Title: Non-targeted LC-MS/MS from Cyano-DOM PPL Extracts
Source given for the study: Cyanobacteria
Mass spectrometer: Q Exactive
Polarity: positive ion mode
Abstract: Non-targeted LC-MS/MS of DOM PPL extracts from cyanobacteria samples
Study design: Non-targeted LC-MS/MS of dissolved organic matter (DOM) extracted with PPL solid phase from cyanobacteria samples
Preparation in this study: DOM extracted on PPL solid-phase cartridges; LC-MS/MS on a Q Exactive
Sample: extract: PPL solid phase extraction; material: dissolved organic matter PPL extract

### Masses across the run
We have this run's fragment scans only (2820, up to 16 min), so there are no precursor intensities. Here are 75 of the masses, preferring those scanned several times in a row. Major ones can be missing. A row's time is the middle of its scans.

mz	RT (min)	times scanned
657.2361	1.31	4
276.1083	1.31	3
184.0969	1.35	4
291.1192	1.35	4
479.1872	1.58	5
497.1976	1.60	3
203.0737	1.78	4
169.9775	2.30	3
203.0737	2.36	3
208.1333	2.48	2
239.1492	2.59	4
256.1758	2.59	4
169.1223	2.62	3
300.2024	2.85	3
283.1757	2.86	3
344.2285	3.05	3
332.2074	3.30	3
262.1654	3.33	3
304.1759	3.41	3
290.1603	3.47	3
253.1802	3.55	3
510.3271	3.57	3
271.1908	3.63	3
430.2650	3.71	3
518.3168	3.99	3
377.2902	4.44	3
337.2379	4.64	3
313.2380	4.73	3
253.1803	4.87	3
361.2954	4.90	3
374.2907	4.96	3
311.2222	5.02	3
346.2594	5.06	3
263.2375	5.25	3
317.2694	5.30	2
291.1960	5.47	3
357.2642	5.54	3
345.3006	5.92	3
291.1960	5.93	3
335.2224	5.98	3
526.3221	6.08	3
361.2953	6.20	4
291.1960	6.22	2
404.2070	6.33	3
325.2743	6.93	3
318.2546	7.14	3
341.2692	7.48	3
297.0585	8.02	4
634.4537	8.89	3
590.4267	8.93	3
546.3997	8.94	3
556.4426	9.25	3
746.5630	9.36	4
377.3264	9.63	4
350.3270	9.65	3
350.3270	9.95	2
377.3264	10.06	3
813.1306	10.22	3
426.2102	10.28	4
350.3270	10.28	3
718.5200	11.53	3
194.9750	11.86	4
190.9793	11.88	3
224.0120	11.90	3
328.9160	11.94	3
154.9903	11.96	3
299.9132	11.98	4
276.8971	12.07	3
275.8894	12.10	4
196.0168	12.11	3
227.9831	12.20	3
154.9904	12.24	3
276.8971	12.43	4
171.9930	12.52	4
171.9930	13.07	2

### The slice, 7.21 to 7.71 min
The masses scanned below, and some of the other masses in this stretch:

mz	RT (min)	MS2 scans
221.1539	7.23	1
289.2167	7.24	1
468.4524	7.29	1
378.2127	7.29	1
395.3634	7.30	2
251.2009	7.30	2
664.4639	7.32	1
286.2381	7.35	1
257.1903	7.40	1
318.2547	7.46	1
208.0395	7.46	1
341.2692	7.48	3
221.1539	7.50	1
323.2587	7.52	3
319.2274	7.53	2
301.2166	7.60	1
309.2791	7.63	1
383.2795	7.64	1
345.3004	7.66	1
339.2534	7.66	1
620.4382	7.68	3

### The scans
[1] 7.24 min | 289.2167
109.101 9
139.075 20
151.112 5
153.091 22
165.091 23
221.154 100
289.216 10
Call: The ion is C19H29O2+.
Peaks: 109.101: C8H13+; 139.075: C8H11O2+; 151.112: C10H15O+; 153.091: C9H13O2+; 165.091: C10H13O2+; 221.154: C14H21O2+ (loss of C5H8); 289.216: C19H29O2+ (precursor)

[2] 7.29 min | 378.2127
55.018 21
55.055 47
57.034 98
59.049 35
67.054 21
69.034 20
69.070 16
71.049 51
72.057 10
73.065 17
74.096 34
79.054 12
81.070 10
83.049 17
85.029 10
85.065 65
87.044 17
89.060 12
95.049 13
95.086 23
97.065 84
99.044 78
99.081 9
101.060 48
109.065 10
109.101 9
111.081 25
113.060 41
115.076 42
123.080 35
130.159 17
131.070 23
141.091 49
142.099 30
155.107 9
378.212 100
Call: The ion is C17H32NO8+.
Peaks: 55.018: C3H3O+; 55.055: C4H7+; 57.034: C3H5O+; 59.049: C3H7O+; 67.054: C5H7+; 69.034: C4H5O+; 69.070: C5H9+; 71.049: C4H7O+; 73.065: C4H9O+; 79.054: C6H7+; 81.070: C6H9+; 83.049: C5H7O+; 85.029: C4H5O2+; 85.065: C5H9O+; 87.044: C4H7O2+; 89.060: C4H9O2+; 95.049: C6H7O+; 95.086: C7H11+; 97.065: C6H9O+; 99.044: C5H7O2+; 99.081: C6H11O+; 101.060: C5H9O2+; 109.065: C7H9O+; 109.101: C8H13+; 111.081: C7H11O+; 113.060: C6H9O2+; 115.076: C6H11O2+; 123.080: C8H11O+; 131.070: C6H11O3+; 141.091: C8H13O2+; 155.107: C9H15O2+; 378.212: C17H32NO8+ (precursor)

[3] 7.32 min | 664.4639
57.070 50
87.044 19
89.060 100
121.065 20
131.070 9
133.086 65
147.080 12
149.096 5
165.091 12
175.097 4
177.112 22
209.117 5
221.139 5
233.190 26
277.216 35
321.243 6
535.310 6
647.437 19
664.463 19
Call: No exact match. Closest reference: Nonoxynol-9, CCCCCCCCCc1ccc(OCCOCCOCCOCCOCCOCCOCCOCCOCCO)cc1 ([M+NH4]+ 634.4525), shifted by +30.0106 (+CH2O). So [M+NH4]+ of C34H62O11. The link is tentative.
Peaks: 57.070: C4H9+; 87.044: C4H7O2+; 89.060: C4H9O2+; 121.065: C8H9O+; 131.070: C6H11O3+; 133.086: C6H13O3+; 147.080: C10H11O+; 149.096: C10H13O+; 165.091: C10H13O2+; 175.097: C8H15O4+; 177.112: C8H17O4+; 209.117: C12H17O3+; 221.139: C10H21O5+; 277.216: C18H29O2+; 321.243: C20H33O3+; 647.437: C34H63O11+ (loss of NH3); 664.463: C34H66NO11+ (precursor)

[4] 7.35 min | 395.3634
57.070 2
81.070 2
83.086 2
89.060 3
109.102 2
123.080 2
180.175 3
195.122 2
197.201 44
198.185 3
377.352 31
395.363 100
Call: Best ion formula, uncertain: C24H47N2O2+.
Peaks: 57.070: C4H9+; 81.070: C6H9+; 83.086: C6H11+; 109.102: C8H13+; 123.080: C8H11O+; 180.175: C12H22N+; 197.201: C12H25N2+; 198.185: C12H24NO+; 377.352: C24H45N2O+ (loss of H2O); 395.363: C24H47N2O2+ (precursor)

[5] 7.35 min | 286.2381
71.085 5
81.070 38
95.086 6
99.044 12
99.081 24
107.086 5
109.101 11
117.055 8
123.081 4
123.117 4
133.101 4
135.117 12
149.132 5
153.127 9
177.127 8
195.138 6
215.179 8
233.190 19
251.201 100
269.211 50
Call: The ion is C16H32NO3+.
Peaks: 71.085: C5H11+; 81.070: C6H9+; 95.086: C7H11+; 99.044: C5H7O2+; 99.081: C6H11O+; 107.086: C8H11+; 109.101: C8H13+; 117.055: C5H9O3+; 123.081: C8H11O+; 123.117: C9H15+; 133.101: C10H13+; 135.117: C10H15+; 149.132: C11H17+; 153.127: C10H17O+; 215.179: C16H23+; 233.190: C16H25O+ (loss of 2 H2O + NH3); 251.201: C16H27O2+ (loss of H2O + NH3); 269.211: C16H29O3+ (loss of NH3)

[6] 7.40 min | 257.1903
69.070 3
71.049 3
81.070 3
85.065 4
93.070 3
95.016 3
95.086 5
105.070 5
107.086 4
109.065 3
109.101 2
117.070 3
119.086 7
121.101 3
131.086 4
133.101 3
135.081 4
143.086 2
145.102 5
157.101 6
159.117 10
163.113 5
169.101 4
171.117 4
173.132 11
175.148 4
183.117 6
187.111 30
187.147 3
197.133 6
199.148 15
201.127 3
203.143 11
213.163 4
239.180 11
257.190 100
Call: The ion is C18H25O+.
Peaks: 69.070: C5H9+; 71.049: C4H7O+; 81.070: C6H9+; 85.065: C5H9O+; 93.070: C7H9+; 95.086: C7H11+; 105.070: C8H9+; 107.086: C8H11+; 109.065: C7H9O+; 109.101: C8H13+; 117.070: C9H9+; 119.086: C9H11+; 121.101: C9H13+; 131.086: C10H11+; 133.101: C10H13+; 135.081: C9H11O+; 143.086: C11H11+; 145.102: C11H13+; 157.101: C12H13+; 159.117: C12H15+ (loss of C6H10O); 169.101: C13H13+ (loss of C5H12O); 171.117: C13H15+ (loss of C5H10O); 173.132: C13H17+ (loss of C5H8O); 175.148: C13H19+ (loss of C5H6O); 183.117: C14H15+ (loss of C4H10O); 187.111: C13H15O+ (loss of C5H10); 197.133: C15H17+ (loss of C3H8O); 199.148: C15H19+ (loss of C3H6O); 201.127: C14H17O+ (loss of C4H8); 203.143: C14H19O+ (loss of C4H6); 213.163: C16H21+ (loss of C2H4O); 239.180: C18H23+ (loss of H2O); 257.190: C18H25O+ (precursor)

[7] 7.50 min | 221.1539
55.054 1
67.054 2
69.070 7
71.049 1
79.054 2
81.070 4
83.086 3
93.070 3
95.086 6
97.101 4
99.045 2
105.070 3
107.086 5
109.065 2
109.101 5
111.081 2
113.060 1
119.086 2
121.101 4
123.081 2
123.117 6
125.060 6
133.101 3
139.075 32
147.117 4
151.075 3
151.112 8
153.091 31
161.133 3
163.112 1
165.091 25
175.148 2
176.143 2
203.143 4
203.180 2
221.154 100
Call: The ion is C14H21O2+.
Peaks: 55.054: C4H7+; 67.054: C5H7+; 69.070: C5H9+; 71.049: C4H7O+; 79.054: C6H7+; 81.070: C6H9+; 83.086: C6H11+; 93.070: C7H9+; 95.086: C7H11+; 97.101: C7H13+; 99.045: C5H7O2+; 105.070: C8H9+; 107.086: C8H11+; 109.065: C7H9O+; 109.101: C8H13+; 111.081: C7H11O+; 113.060: C6H9O2+; 119.086: C9H11+; 121.101: C9H13+; 123.081: C8H11O+ (loss of C6H10O); 123.117: C9H15+ (loss of C5H6O2); 125.060: C7H9O2+ (loss of C7H12); 133.101: C10H13+ (loss of C4H8O2); 139.075: C8H11O2+ (loss of C6H10); 147.117: C11H15+ (loss of C3H6O2); 151.075: C9H11O2+ (loss of C5H10); 151.112: C10H15O+ (loss of C4H6O); 153.091: C9H13O2+ (loss of C5H8); 161.133: C12H17+ (loss of C2H4O2); 163.112: C11H15O+ (loss of C3H6O); 165.091: C10H13O2+ (loss of C4H8); 175.148: C13H19+ (loss of CH2O2); 203.143: C14H19O+ (loss of H2O); 221.154: C14H21O2+ (precursor)

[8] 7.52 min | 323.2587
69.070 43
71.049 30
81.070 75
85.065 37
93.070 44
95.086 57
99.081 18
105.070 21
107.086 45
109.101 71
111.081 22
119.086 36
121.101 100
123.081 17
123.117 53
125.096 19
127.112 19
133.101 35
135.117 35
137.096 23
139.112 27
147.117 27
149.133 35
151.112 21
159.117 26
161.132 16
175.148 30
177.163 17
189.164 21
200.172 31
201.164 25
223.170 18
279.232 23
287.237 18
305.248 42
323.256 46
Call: The ion is C20H35O3+.
Peaks: 69.070: C5H9+; 71.049: C4H7O+; 81.070: C6H9+; 85.065: C5H9O+; 93.070: C7H9+; 95.086: C7H11+; 99.081: C6H11O+; 105.070: C8H9+; 107.086: C8H11+; 109.101: C8H13+; 111.081: C7H11O+; 119.086: C9H11+; 121.101: C9H13+; 123.081: C8H11O+; 123.117: C9H15+; 125.096: C8H13O+; 127.112: C8H15O+; 133.101: C10H13+; 135.117: C10H15+; 137.096: C9H13O+; 139.112: C9H15O+; 147.117: C11H15+; 149.133: C11H17+; 151.112: C10H15O+; 159.117: C12H15+; 161.132: C12H17+; 175.148: C13H19+; 177.163: C13H21+; 189.164: C14H21+; 223.170: C14H23O2+; 279.232: C18H31O2+ (loss of C2H4O); 287.237: C20H31O+ (loss of 2 H2O); 305.248: C20H33O2+ (loss of H2O); 323.256: C20H35O3+ (precursor)

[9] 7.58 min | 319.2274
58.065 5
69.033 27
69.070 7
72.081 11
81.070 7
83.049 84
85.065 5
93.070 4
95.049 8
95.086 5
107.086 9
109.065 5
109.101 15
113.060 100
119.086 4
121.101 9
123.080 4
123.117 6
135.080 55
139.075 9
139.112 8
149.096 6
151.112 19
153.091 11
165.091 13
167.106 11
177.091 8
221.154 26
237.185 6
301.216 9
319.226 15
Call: The ion is C20H31O3+. Likely class: Prenol lipids.
Peaks: 69.033: C4H5O+; 69.070: C5H9+; 81.070: C6H9+; 83.049: C5H7O+; 85.065: C5H9O+; 93.070: C7H9+; 95.049: C6H7O+; 95.086: C7H11+; 107.086: C8H11+; 109.065: C7H9O+; 109.101: C8H13+; 113.060: C6H9O2+; 119.086: C9H11+; 121.101: C9H13+; 123.080: C8H11O+; 123.117: C9H15+; 135.080: C9H11O+; 139.075: C8H11O2+; 139.112: C9H15O+; 149.096: C10H13O+; 151.112: C10H15O+; 153.091: C9H13O2+; 165.091: C10H13O2+; 167.106: C10H15O2+; 177.091: C11H13O2+; 221.154: C14H21O2+ (loss of C6H10O); 237.185: C15H25O2+ (loss of C5H6O); 301.216: C20H29O2+ (loss of H2O); 319.226: C20H31O3+ (precursor)

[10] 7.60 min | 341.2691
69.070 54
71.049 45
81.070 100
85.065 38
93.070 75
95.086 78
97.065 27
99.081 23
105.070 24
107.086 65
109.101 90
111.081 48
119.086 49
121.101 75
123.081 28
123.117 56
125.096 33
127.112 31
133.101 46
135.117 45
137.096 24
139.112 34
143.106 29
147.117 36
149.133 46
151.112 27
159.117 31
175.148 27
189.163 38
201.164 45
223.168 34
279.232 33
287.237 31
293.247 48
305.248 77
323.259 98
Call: The ion is C20H37O4+.
Peaks: 69.070: C5H9+; 71.049: C4H7O+; 81.070: C6H9+; 85.065: C5H9O+; 93.070: C7H9+; 95.086: C7H11+; 97.065: C6H9O+; 99.081: C6H11O+; 105.070: C8H9+; 107.086: C8H11+; 109.101: C8H13+; 111.081: C7H11O+; 119.086: C9H11+; 121.101: C9H13+; 123.081: C8H11O+; 123.117: C9H15+; 125.096: C8H13O+; 127.112: C8H15O+; 133.101: C10H13+; 135.117: C10H15+; 137.096: C9H13O+; 139.112: C9H15O+; 143.106: C8H15O2+; 147.117: C11H15+; 149.133: C11H17+; 151.112: C10H15O+; 159.117: C12H15+; 175.148: C13H19+; 279.232: C18H31O2+ (loss of C2H6O2); 287.237: C20H31O+ (loss of 3 H2O); 293.247: C19H33O2+ (loss of CH4O2); 305.248: C20H33O2+ (loss of 2 H2O); 323.259: C20H35O3+ (loss of H2O)

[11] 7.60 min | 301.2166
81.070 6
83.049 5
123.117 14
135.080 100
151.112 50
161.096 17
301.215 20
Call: The ion is C20H29O2+.
Peaks: 81.070: C6H9+; 83.049: C5H7O+; 123.117: C9H15+; 135.080: C9H11O+; 151.112: C10H15O+; 161.096: C11H13O+; 301.215: C20H29O2+ (precursor)

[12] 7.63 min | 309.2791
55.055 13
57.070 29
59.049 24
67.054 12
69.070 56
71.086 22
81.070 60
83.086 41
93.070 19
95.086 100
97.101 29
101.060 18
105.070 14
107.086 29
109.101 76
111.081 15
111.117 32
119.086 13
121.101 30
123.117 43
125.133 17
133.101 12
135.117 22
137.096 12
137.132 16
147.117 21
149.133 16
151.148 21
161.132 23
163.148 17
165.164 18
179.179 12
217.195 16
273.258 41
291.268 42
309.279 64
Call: The ion is C20H37O2+. Likely class: Fatty Acyls.
Peaks: 55.055: C4H7+; 57.070: C4H9+; 59.049: C3H7O+; 67.054: C5H7+; 69.070: C5H9+; 71.086: C5H11+; 81.070: C6H9+; 83.086: C6H11+; 93.070: C7H9+; 95.086: C7H11+; 97.101: C7H13+; 101.060: C5H9O2+; 105.070: C8H9+; 107.086: C8H11+; 109.101: C8H13+; 111.081: C7H11O+; 111.117: C8H15+; 119.086: C9H11+; 121.101: C9H13+; 123.117: C9H15+; 125.133: C9H17+; 133.101: C10H13+; 135.117: C10H15+; 137.096: C9H13O+; 137.132: C10H17+; 147.117: C11H15+; 149.133: C11H17+; 151.148: C11H19+; 161.132: C12H17+; 163.148: C12H19+; 165.164: C12H21+; 179.179: C13H23+; 273.258: C20H33+ (loss of 2 H2O); 291.268: C20H35O+ (loss of H2O); 309.279: C20H37O2+ (precursor)

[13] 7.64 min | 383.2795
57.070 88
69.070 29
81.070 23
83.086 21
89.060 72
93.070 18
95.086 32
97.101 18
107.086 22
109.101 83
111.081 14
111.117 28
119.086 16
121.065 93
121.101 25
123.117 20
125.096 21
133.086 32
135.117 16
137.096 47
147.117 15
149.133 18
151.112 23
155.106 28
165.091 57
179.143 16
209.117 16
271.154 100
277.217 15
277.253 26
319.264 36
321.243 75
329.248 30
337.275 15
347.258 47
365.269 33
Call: The ion is C22H39O5+.
Peaks: 57.070: C4H9+; 69.070: C5H9+; 81.070: C6H9+; 83.086: C6H11+; 93.070: C7H9+; 95.086: C7H11+; 97.101: C7H13+; 107.086: C8H11+; 109.101: C8H13+; 111.081: C7H11O+; 111.117: C8H15+; 119.086: C9H11+; 121.065: C8H9O+; 121.101: C9H13+; 123.117: C9H15+; 125.096: C8H13O+; 135.117: C10H15+; 137.096: C9H13O+; 147.117: C11H15+; 149.133: C11H17+; 151.112: C10H15O+; 155.106: C9H15O2+; 165.091: C10H13O2+; 179.143: C12H19O+; 209.117: C12H17O3+; 271.154: C14H23O5+; 277.217: C18H29O2+; 277.253: C19H33O+; 319.264: C21H35O2+ (loss of CH2O2 + H2O); 321.243: C20H33O3+ (loss of C2H6O2); 329.248: C22H33O2+ (loss of 3 H2O); 337.275: C21H37O3+ (loss of CH2O2); 347.258: C22H35O3+ (loss of 2 H2O); 365.269: C22H37O4+ (loss of H2O)

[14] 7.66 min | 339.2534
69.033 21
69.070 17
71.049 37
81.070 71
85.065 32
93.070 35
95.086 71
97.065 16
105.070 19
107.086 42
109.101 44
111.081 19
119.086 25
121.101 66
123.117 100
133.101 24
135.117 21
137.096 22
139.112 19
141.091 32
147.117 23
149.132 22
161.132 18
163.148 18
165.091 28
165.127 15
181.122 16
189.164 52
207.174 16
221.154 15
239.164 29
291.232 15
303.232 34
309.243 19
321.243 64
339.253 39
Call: Ion C20H35O4+, likely [M+H]+ of C20H34O4; structure open.
Peaks: 69.033: C4H5O+; 69.070: C5H9+; 71.049: C4H7O+; 81.070: C6H9+; 85.065: C5H9O+; 93.070: C7H9+; 95.086: C7H11+; 97.065: C6H9O+; 105.070: C8H9+; 107.086: C8H11+; 109.101: C8H13+; 111.081: C7H11O+; 119.086: C9H11+; 121.101: C9H13+; 123.117: C9H15+; 133.101: C10H13+; 135.117: C10H15+; 137.096: C9H13O+; 139.112: C9H15O+; 141.091: C8H13O2+; 147.117: C11H15+; 149.132: C11H17+; 161.132: C12H17+; 163.148: C12H19+; 165.091: C10H13O2+; 165.127: C11H17O+; 181.122: C11H17O2+; 189.164: C14H21+; 207.174: C14H23O+; 221.154: C14H21O2+; 239.164: C14H23O3+; 291.232: C19H31O2+ (loss of CH4O2); 303.232: C20H31O2+ (loss of 2 H2O); 309.243: C19H33O3+ (loss of CH2O); 321.243: C20H33O3+ (loss of H2O); 339.253: C20H35O4+ (precursor)

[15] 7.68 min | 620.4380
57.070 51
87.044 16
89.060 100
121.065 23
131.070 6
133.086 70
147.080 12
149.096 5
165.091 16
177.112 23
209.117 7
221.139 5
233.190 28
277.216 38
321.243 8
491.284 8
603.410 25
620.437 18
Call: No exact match. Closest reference: Nonoxynol-9, CCCCCCCCCc1ccc(OCCOCCOCCOCCOCCOCCOCCOCCOCCO)cc1 ([M+NH4]+ 634.4525), shifted by -14.0157 (-CH2). That gives C32H58O10 ([M+NH4]+). Reads as one CH2 fewer (demethylated form or lower homolog). The scaffold is a hypothesis.
Peaks: 57.070: C4H9+; 87.044: C4H7O2+; 89.060: C4H9O2+; 121.065: C8H9O+; 131.070: C6H11O3+; 133.086: C6H13O3+; 147.080: C10H11O+; 149.096: C10H13O+; 165.091: C10H13O2+; 177.112: C8H17O4+; 209.117: C12H17O3+; 221.139: C10H21O5+; 233.190: C16H25O+; 277.216: C18H29O2+; 321.243: C20H33O3+; 491.284: C24H43O10+; 603.410: C32H59O10+ (loss of NH3); 620.437: C32H62NO10+ (precursor)

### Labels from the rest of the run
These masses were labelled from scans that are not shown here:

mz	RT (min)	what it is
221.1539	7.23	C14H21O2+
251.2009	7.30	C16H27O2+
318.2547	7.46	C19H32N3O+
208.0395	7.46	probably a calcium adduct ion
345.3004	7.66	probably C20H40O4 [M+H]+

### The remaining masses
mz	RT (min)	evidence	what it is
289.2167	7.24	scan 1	C19H29O2+
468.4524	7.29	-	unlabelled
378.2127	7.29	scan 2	C17H32NO8+
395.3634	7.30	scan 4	tentatively C24H47N2O2+
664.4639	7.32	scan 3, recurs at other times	probably C34H62O11 [M+NH4]+ (perhaps background, or a peak's tail)
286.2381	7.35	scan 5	C16H32NO3+
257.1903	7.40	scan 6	C18H25O+
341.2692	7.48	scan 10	C20H37O4+
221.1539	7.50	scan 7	C14H21O2+
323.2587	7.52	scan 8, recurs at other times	C20H35O3+ (perhaps background, or a peak's tail)
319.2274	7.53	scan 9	C20H31O3+
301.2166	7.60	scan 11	C20H29O2+
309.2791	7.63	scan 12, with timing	probably [M+H-2H2O]+ of the molecule that gives 345.3004 (C20H40O4)
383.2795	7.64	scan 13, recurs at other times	C22H39O5+ (perhaps background, or a peak's tail)
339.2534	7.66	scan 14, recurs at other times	probably C20H34O4 [M+H]+ (perhaps background, or a peak's tail)
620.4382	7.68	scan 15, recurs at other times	probably C32H58O10 [M+NH4]+ (perhaps background, or a peak's tail)

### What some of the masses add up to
- At 7.66 min, 2 masses probably come from one molecule, C20H40O4: 345.3004 [M+H]+ and 309.2791 [M+H-2H2O]+.